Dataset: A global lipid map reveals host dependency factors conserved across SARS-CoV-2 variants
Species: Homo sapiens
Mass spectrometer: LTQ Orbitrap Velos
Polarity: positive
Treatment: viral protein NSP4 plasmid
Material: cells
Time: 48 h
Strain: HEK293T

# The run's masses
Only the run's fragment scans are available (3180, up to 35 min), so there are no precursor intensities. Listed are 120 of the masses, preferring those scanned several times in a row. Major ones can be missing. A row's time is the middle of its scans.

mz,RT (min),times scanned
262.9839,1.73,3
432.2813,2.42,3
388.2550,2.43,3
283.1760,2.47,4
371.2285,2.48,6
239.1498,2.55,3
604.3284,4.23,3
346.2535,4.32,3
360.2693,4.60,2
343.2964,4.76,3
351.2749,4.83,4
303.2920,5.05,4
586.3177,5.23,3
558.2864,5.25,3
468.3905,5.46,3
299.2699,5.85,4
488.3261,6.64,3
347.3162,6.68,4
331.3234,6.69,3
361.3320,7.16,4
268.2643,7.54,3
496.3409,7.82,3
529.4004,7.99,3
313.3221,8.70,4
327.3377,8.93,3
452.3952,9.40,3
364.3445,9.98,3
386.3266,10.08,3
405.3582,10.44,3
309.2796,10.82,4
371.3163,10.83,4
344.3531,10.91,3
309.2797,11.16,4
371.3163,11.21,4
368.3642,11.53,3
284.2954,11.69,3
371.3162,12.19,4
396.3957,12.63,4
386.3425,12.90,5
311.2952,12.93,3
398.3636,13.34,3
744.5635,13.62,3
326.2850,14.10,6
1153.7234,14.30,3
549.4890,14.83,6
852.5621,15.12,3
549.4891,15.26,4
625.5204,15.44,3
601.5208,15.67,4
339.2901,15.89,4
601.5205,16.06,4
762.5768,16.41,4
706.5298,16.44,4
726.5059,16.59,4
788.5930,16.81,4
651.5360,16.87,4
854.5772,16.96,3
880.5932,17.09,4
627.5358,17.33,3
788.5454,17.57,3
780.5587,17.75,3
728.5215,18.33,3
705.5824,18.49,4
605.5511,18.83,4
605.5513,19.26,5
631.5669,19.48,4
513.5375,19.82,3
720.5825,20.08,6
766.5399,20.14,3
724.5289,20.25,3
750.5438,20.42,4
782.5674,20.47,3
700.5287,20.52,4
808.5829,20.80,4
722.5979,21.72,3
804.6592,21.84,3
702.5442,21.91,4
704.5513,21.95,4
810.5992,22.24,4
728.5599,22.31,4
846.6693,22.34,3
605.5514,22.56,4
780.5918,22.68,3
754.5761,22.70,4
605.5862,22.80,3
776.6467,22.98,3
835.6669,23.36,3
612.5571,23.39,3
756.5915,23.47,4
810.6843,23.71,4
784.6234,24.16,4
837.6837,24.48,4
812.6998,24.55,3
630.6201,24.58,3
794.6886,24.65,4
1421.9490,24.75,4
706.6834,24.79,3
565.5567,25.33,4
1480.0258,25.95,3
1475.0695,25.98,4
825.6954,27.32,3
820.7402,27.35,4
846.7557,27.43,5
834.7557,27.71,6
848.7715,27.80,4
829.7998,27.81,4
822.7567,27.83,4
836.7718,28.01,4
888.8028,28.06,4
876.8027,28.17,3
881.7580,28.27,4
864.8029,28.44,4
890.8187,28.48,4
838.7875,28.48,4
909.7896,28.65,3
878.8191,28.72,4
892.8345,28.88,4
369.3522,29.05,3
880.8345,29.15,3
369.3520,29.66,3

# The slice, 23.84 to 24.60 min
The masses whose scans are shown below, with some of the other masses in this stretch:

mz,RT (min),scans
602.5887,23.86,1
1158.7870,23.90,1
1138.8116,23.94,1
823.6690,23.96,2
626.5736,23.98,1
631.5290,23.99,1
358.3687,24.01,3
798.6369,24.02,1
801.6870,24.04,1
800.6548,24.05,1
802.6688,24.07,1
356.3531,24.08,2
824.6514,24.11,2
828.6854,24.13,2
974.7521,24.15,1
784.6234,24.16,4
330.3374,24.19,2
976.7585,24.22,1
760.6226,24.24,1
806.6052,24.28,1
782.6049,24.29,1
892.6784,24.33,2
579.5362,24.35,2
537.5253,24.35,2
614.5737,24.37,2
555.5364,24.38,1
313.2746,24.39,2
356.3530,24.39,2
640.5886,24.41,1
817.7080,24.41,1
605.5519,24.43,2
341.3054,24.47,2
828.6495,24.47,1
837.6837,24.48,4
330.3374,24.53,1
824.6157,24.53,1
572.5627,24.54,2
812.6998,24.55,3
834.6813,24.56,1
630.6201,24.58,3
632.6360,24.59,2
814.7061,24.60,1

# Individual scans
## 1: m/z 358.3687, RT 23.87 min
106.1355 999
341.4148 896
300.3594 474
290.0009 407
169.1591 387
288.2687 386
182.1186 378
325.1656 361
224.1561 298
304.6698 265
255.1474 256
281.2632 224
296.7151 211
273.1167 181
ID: Best ion formula, uncertain: C22H48NO2+.

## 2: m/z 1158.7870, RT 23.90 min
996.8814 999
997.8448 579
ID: Best ion formula, uncertain: C60H113NNaO18+. This ion alone may not settle the call.

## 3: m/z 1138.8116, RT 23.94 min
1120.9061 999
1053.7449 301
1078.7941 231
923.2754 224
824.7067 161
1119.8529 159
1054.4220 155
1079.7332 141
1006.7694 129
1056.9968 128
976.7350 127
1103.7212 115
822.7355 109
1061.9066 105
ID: Best ion formula, uncertain: C60H114NO18+. The selected precursor is its M+2 isotope peak.

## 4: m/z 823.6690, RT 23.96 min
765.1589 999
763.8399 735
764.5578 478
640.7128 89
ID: The ion is C46H93N2NaO6P+. This scan alone may not settle the call. Some main peaks are unassigned, so the spectrum may be mixed.

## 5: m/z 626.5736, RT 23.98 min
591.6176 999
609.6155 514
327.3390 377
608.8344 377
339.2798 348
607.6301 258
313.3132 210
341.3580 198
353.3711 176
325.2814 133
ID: Best ion formula, uncertain: C38H76NO5+. This scan alone may not settle the call. Some main peaks are unassigned, so the spectrum may be mixed.

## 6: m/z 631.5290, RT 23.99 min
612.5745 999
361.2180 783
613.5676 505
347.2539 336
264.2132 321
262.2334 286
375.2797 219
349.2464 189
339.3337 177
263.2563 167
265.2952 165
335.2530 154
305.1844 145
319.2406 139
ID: Best ion formula, uncertain: C38H72NaO5+. This ion alone may not settle the call.

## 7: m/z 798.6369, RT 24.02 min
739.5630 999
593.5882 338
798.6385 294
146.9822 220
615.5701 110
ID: Likely the lipid PC O-36:0 (C44H90NO7P, [M+Na]+). Estimated probability 0.76.

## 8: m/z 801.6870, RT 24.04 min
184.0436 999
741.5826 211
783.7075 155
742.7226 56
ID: Likely the lipid SM 41:1;O2 (C46H93N2O6P, [M+H]+). This scan alone may not settle the call. Estimated probability 0.81.

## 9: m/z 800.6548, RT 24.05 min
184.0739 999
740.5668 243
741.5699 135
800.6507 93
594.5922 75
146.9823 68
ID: Lipid PC O-38:2 (C46H90NO7P, [M+H]+); chains and positions are not fixed. Estimated probability 0.97.

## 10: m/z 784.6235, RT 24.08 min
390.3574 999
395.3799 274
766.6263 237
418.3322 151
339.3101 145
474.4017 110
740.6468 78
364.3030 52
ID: Best ion formula, uncertain: C45H87NO7P+. This scan alone may not settle the call.

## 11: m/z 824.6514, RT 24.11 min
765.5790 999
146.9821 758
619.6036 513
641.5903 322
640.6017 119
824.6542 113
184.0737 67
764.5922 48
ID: Fragment formulas: 765.5790 C43H83NaO7P+, 146.9821 C2H5NaO4P+. Best ion formula, uncertain: C46H92NNaO7P+. Estimated probability 0.64. Class: Glycerophospholipids.

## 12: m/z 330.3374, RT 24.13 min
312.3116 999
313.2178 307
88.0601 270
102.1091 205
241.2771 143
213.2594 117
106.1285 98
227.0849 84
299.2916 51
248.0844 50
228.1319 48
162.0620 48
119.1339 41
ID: Best ion formula, uncertain: C20H44NO2+. This scan alone may not settle the call. Some main peaks are unassigned, so the spectrum may be mixed.

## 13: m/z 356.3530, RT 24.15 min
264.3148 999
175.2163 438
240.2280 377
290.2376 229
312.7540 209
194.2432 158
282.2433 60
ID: The ion is C22H46NO2+.

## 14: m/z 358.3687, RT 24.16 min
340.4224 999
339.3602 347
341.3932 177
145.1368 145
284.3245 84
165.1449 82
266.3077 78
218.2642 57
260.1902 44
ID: Best ion formula, uncertain: C22H48NO2+. This scan alone may not settle the call. Some main peaks are unassigned, so the spectrum may be mixed.

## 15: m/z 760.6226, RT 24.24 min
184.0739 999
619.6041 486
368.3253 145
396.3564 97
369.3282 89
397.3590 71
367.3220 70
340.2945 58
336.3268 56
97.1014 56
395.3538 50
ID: Fragments: 619.6041 C41H79O3+, 367.3220 C23H43O3+, 184.0739 C5H15NO4P+. The ion is C43H87NO7P+. Estimated probability 0.98. Class: Glycerophospholipids.

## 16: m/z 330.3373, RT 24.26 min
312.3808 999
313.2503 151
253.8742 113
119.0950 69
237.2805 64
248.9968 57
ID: Best ion formula, uncertain: C20H44NO2+. Some main peaks are unassigned, so the spectrum may be mixed.

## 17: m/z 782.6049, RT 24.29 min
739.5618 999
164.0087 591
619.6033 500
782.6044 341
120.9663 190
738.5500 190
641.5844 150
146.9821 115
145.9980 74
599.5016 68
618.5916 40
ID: Tentatively the lipid PE O-38:1 (C43H86NO7P, [M+Na]+). Estimated probability 0.89.

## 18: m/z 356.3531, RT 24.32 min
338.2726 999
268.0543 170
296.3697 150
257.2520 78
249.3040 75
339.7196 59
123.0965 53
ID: Best ion formula, uncertain: C22H46NO2+. Some main peaks are unassigned, so the spectrum may be mixed.

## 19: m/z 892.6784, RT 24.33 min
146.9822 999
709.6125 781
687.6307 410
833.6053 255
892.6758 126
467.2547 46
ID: Likely formula C50H96NO8P ([M+Na]+, ion C50H96NNaO8P+). Estimated probability 0.98. Class: Glycerophospholipids.

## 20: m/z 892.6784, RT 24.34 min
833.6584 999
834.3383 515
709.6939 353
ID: The ion is C50H96NNaO8P+. This scan alone may not settle the call.

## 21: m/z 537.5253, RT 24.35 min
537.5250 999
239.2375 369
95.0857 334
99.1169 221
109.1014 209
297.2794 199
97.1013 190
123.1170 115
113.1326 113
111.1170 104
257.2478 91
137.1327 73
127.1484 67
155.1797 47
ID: Candidate ion formulas, none certain: C35H69O3+ 0.90. The first would be C35H68O3 as [M+H]+. Under C35H69O3+: assigned product ions: 239.2375 C16H31O+, 95.0857 C7H11+.

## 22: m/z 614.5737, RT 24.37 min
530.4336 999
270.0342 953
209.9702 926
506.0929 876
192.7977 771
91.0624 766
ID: Best ion formula, uncertain: C37H76NO5+. This scan alone may not settle the call.

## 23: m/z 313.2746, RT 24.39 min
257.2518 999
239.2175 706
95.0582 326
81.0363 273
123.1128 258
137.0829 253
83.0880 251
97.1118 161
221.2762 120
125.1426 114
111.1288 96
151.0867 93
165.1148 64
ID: The ion is C19H37O3+. This scan alone may not settle the call. Some main peaks are unassigned, so the spectrum may be mixed.

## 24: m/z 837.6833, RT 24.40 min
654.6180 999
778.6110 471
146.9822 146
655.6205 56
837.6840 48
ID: Likely the lipid SM 42:1;O2 (C47H95N2O6P, [M+Na]+). Estimated probability 0.83.

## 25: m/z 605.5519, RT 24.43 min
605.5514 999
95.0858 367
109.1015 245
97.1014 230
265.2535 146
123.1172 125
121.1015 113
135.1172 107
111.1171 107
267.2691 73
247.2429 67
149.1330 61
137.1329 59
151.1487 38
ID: Likely formula C39H74O5 ([M+H-H2O]+, ion C39H73O4+). Estimated probability 0.95. Class: Glycerolipids.

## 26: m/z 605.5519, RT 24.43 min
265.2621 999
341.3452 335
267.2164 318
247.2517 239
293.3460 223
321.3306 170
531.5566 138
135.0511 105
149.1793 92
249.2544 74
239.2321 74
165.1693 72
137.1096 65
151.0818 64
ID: The ion is C39H73O4+. This scan alone may not settle the call. Some main peaks are unassigned, so the spectrum may be mixed.

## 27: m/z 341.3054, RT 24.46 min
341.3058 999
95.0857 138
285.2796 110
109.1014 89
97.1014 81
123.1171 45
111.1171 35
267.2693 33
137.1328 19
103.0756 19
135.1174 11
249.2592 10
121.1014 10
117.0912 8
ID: Fragment formulas: 285.2796 C18H37O2+, 123.1171 C9H15+, 111.1171 C8H15+, 109.1014 C8H13+, 97.1014 C7H13+, 95.0857 C7H11+. The ion is C21H41O3+. Estimated probability 1.00. Class: Glycerolipids.

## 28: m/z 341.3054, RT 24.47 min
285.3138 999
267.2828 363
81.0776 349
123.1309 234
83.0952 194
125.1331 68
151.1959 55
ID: The ion is C21H41O3+. This scan alone may not settle the call. Some main peaks are unassigned, so the spectrum may be mixed.

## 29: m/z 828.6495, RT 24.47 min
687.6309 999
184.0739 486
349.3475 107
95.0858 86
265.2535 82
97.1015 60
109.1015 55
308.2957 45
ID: The ion is C47H91NO8P+. Estimated probability 0.98. Class: Glycerophospholipids.

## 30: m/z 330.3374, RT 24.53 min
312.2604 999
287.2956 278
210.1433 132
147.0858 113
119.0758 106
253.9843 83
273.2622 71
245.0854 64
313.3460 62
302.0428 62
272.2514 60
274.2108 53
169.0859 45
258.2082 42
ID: Best ion formula, uncertain: C20H44NO2+. Some main peaks are unassigned, so the spectrum may be mixed.

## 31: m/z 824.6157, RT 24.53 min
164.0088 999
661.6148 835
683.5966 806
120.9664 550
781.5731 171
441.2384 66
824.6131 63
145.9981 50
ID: Likely formula C45H88NO8P ([M+Na]+, ion C45H88NNaO8P+). Estimated probability 0.97. Class: Glycerophospholipids.

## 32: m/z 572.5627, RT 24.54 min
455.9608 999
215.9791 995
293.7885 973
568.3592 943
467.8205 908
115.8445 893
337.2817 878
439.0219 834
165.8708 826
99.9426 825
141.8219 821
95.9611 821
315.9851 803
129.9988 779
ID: Reads as inorganic or metal-containing ion. Estimated probability 0.65.

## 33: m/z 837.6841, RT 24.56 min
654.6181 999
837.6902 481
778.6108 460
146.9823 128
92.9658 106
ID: Likely the lipid SM 42:1;O2 (C47H95N2O6P, [M+Na]+). Estimated probability 0.82.

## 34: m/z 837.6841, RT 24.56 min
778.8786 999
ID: The ion is C47H95N2NaO6P+. This scan alone may not settle the call.

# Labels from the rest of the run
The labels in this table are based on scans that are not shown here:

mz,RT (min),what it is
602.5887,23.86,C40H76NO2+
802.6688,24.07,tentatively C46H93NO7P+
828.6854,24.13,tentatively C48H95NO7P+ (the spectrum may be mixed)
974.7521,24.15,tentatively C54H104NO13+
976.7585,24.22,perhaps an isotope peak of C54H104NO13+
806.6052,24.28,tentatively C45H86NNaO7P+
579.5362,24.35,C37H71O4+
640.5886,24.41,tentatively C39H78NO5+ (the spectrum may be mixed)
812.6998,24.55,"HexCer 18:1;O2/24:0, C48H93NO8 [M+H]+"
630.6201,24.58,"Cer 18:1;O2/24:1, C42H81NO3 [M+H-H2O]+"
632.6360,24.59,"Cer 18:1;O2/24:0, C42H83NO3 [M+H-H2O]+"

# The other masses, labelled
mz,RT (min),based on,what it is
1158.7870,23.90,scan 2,tentatively C60H113NNaO18+
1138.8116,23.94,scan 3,perhaps an isotope peak of C60H114NO18+
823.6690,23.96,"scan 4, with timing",probably [M+Na]+ of the molecule that gives 801.6870 (likely SM 41:1;O2)
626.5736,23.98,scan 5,tentatively C38H76NO5+ (the spectrum may be mixed)
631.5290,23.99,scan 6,tentatively C38H72NaO5+
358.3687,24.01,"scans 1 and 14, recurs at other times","tentatively C22H48NO2+ (perhaps background, or a peak's tail)"
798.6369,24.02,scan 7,"likely PC O-36:0, C44H90NO7P [M+Na]+"
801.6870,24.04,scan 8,"likely SM 41:1;O2, C46H93N2O6P [M+H]+"
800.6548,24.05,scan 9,"PC O-38:2, C46H90NO7P [M+H]+"
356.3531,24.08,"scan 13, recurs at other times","probably C22H46NO2+ (perhaps background, or a peak's tail)"
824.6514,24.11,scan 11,tentatively C46H92NNaO7P+
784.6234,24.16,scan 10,tentatively C45H87NO7P+
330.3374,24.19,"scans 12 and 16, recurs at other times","tentatively C20H44NO2+ (the spectrum may be mixed) (perhaps background, or a peak's tail)"
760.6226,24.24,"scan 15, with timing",probably [M+H]+ of the molecule that gives 782.6049 (tentatively PE O-38:1)
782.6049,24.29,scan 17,"tentatively PE O-38:1, C43H86NO7P [M+Na]+"
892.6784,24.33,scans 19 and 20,probably C50H96NO8P [M+Na]+
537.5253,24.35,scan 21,no label
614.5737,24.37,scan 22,tentatively C37H76NO5+
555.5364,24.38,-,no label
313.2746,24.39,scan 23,probably C19H37O3+ (the spectrum may be mixed)
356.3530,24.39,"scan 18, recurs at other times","tentatively C22H46NO2+ (the spectrum may be mixed) (perhaps background, or a peak's tail)"
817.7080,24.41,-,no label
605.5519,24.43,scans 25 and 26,probably C39H74O5 [M+H-H2O]+
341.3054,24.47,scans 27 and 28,C21H41O3+
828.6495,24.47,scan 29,C47H91NO8P+
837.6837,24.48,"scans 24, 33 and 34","likely SM 42:1;O2, C47H95N2O6P [M+Na]+"
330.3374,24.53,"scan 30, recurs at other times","tentatively C20H44NO2+ (the spectrum may be mixed) (perhaps background, or a peak's tail)"
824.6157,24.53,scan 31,probably C45H88NO8P [M+Na]+
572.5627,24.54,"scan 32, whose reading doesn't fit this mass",no label
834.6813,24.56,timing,probably [M+Na]+ of the molecule that gives 812.6998 (HexCer 18:1;O2/24:0)
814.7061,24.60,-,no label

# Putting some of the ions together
- At 24.04 min, 2 masses probably come from one molecule, likely SM 41:1;O2 (C46H93N2O6P): 801.6870 [M+H]+ and 823.6690 [M+Na]+.
- At 24.29 min, 2 masses probably come from one molecule, tentatively PE O-38:1 (C43H86NO7P): 782.6049 [M+Na]+ and 760.6226 [M+H]+.
- At 24.55 min, 2 masses probably come from one molecule, HexCer 18:1;O2/24:0 (C48H93NO8): 812.6998 [M+H]+ and 834.6813 [M+Na]+.